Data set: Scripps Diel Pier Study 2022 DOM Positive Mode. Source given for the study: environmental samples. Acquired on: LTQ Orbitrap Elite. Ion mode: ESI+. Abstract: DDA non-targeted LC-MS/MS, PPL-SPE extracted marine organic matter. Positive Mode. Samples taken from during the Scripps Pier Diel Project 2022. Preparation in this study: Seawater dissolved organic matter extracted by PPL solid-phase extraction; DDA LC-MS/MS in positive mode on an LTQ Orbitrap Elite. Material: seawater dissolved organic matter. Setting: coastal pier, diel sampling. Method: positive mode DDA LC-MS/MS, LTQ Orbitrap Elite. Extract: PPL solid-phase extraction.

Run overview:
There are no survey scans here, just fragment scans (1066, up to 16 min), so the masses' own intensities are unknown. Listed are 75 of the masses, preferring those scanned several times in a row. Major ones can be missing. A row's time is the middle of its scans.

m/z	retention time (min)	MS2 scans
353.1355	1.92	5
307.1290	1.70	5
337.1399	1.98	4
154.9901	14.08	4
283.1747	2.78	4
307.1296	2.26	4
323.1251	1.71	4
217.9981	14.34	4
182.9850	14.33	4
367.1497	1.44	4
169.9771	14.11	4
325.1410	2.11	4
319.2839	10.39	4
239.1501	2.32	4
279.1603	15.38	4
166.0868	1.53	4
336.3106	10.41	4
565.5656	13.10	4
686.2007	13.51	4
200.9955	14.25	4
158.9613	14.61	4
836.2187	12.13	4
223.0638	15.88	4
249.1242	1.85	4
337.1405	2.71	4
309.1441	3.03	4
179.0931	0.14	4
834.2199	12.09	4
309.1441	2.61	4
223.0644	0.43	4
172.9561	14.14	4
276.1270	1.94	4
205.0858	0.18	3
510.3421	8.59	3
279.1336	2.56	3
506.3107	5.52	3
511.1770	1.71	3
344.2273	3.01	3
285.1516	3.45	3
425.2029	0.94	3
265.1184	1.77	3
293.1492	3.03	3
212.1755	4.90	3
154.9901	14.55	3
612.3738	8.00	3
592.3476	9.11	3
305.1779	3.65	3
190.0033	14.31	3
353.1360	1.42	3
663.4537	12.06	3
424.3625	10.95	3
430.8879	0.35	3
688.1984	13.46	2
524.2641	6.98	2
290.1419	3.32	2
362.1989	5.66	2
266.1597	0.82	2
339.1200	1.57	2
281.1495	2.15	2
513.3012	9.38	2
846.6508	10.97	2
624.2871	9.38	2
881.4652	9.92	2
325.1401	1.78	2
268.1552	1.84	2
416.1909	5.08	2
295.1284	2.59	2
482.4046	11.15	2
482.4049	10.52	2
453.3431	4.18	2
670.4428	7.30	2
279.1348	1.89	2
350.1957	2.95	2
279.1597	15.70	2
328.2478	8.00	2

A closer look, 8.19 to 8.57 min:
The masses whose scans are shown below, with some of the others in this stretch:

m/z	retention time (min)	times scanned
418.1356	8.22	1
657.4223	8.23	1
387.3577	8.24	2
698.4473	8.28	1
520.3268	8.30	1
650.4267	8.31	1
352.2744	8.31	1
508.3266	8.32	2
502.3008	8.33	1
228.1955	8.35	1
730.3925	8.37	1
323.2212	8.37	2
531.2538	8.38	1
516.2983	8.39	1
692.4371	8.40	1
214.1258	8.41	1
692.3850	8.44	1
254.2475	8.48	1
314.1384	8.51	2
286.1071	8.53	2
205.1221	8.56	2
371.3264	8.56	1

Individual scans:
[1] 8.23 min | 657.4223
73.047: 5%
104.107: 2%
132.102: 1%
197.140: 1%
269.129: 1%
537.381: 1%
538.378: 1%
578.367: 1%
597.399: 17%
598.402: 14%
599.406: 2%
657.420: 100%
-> Precursor loses C2H4O2 to 597.399. Small ions: 104.107 C5H14NO+. No confident formula. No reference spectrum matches.

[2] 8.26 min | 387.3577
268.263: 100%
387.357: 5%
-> Likely CCCCCCCCCCCCCC(=O)NCCC[N+](C)(C)CC(O)CO or a close isomer (C22H47N2O3, [M]+).

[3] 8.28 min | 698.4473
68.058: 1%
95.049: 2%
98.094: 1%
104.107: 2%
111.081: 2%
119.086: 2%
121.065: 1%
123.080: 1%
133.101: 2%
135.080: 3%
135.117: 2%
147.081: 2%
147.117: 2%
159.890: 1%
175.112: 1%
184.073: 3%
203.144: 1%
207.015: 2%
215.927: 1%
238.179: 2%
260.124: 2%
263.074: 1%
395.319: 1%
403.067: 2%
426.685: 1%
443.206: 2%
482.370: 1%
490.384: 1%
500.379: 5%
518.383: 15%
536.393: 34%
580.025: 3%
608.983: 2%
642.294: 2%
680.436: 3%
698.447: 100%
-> Precursor loses C6H10O5 to 536.393, C6H12O6 to 518.383. Assigned product ions: 536.393 C31H54NO6+, 518.383 C31H52NO5+. Ion formula probably C37H64NO11+.

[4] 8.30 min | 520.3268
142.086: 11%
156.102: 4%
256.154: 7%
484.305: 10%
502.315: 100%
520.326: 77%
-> Assigned product ions: 502.315 C29H44NO6+, 484.305 C29H42NO5+, 256.154 C13H22NO4+, 142.086 C7H12NO2+. Ion formula probably C29H46NO7+.

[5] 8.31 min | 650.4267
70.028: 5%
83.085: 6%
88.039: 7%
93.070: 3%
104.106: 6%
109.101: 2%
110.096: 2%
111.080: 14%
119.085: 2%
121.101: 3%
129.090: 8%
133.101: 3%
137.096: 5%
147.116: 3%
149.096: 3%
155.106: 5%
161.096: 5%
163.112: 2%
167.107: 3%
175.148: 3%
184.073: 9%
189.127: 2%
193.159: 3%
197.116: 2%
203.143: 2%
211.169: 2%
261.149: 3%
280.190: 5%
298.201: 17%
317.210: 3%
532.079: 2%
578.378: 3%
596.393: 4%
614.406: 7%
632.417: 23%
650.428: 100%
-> Precursor loses 3 H2O to 596.393. Small ions: 129.090 C7H13O2+, 111.080 C7H11O+, 104.106 C5H14NO+, 88.039 C3H6NO2+, 83.085 C6H11+. Often a marker: 104.106 (choline); isomers are possible. No confident formula. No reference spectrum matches.

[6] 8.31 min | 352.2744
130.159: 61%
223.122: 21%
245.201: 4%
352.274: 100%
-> Ion C23H34N3+, likely [M+H]+ of C23H33N3; structure open. Class: Benzene and substituted derivatives.

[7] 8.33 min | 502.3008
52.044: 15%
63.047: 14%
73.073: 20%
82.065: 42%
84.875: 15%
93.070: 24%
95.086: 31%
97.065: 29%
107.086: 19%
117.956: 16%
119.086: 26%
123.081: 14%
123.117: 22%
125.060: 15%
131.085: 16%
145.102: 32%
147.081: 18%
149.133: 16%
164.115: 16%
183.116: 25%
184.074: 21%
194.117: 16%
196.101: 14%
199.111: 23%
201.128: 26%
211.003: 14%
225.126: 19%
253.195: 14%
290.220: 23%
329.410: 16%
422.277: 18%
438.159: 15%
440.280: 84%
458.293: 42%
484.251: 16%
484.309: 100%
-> Small ions: 123.117 C9H15+, 97.065 C6H9O+, 95.086 C7H11+, 93.070 C7H9+, 82.065 C5H8N+. No confident formula. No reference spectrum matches.

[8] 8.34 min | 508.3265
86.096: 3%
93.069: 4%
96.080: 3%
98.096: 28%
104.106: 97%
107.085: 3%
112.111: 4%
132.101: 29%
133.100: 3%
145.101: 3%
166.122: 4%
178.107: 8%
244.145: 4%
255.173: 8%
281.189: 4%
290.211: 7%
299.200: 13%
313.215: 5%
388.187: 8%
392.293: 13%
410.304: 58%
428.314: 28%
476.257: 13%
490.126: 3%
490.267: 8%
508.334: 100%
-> Formula candidates: C28H46NO7+, score 0.74. If C28H46NO7+: assigned ions: 428.314 C27H42NO3+, 410.304 C27H40NO2+, 392.293 C27H38NO+, 132.101 C6H14NO2+, 104.106 C5H14NO+, 98.096 C6H12N+. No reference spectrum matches.

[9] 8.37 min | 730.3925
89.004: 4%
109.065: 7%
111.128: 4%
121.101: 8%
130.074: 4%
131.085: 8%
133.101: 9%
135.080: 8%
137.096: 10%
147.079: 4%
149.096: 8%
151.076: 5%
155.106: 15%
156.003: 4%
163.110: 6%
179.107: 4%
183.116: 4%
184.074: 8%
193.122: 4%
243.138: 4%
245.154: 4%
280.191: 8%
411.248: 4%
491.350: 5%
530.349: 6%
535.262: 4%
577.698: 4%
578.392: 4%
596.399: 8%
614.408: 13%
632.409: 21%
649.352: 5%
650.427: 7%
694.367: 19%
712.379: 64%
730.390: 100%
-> Ion C44H55ClF2N3O2+; neutral C44H54ClF2N3O2, RDBE 18; structure open.

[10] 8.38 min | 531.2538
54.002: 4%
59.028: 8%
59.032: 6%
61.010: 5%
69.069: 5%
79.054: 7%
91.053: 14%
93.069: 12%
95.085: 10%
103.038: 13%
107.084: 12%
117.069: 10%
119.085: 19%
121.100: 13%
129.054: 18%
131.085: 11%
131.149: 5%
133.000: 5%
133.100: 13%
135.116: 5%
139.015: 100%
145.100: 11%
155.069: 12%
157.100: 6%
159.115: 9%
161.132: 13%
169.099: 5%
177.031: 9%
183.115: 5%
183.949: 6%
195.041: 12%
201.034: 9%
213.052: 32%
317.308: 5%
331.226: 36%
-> Small ions: 161.132 C12H17+, 133.100 C10H13+, 119.085 C9H11+, 103.038 C4H7O3+, 91.053 C7H7+. No confident formula. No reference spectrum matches.

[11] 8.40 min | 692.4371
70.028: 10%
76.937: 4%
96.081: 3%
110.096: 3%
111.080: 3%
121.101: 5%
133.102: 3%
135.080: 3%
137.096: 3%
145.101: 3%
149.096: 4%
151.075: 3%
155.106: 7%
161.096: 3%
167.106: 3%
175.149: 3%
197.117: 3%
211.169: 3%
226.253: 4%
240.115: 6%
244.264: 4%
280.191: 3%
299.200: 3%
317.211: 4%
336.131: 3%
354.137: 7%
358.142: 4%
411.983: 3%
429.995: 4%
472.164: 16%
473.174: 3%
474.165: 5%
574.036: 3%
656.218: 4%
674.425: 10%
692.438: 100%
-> Precursor loses H2O to 674.425. Small ions: 167.106 C10H15O2+, 155.106 C9H15O2+, 149.096 C10H13O+, 121.101 C9H13+, 70.028 C3H4NO+. No confident formula. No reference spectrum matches.

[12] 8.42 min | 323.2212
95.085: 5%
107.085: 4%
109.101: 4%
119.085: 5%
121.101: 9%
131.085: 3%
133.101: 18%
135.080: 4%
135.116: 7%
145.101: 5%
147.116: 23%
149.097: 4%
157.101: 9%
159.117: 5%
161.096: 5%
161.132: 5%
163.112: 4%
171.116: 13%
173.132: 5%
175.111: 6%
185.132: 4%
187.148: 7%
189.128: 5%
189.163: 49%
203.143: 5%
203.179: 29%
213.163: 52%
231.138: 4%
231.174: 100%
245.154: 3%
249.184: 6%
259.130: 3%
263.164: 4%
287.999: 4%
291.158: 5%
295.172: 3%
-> Fragments: 231.174 C16H23O+, 213.163 C16H21+, 203.179 C15H23+, 189.163 C14H21+, 147.116 C11H15+, 133.101 C10H13+. The ion is C19H31O4+.

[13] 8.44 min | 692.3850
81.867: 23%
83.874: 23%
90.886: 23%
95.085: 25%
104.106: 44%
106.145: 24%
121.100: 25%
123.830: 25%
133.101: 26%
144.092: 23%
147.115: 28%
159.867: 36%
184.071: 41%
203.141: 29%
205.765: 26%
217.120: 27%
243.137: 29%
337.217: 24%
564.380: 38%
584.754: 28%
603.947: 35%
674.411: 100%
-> Small ions: 133.101 C10H13+, 121.100 C9H13+, 104.106 C5H14NO+, 95.085 C7H11+. Often a marker: 104.106 (choline); isomers are possible. No confident formula. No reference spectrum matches.

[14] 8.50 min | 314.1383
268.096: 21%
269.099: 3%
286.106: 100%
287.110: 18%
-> C18H19NO4, seen as [M+H]+; assigned to Coumarin 314, CCOC(=O)c1cc2cc3c4c(c2oc1=O)CCCN4CCC3.
Chance of each structure for C18H19NO4 [M+H]+:
- Coumarin 314, CCOC(=O)c1cc2cc3c4c(c2oc1=O)CCCN4CCC3: 0.90
- something else: 0.10

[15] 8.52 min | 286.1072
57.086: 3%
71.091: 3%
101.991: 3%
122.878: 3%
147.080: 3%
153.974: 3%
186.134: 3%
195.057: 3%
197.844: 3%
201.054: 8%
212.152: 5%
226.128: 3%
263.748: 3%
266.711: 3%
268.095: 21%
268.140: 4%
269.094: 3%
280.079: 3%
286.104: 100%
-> Precursor loses H2O to 268.095. Formula candidates: C16H16NO4+, score 0.61. The first would be C16H15NO4 as [M+H]+. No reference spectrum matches.

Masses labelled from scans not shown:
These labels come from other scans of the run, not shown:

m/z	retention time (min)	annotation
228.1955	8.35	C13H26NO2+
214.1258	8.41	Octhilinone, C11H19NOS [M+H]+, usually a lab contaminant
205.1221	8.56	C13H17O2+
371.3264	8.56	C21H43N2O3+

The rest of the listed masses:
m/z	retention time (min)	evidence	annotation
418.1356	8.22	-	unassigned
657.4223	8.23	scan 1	unassigned
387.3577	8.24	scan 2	likely CCCCCCCCCCCCCC(=O)NCCC[N+](C)(C)CC(O)CO or an isomer, C22H47N2O3 [M]+, usually a lab contaminant
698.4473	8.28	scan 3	tentatively C37H64NO11+
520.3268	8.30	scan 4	tentatively C29H46NO7+
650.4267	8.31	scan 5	unassigned
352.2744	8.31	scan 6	probably C23H33N3 [M+H]+
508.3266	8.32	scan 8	unassigned
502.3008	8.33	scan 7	unassigned
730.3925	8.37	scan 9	C44H55ClF2N3O2+
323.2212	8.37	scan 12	C19H31O4+
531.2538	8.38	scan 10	unassigned
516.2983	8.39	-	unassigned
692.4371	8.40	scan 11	unassigned
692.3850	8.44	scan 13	unassigned
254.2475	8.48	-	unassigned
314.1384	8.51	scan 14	Coumarin 314, C18H19NO4 [M+H]+, usually a lab contaminant
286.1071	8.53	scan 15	unassigned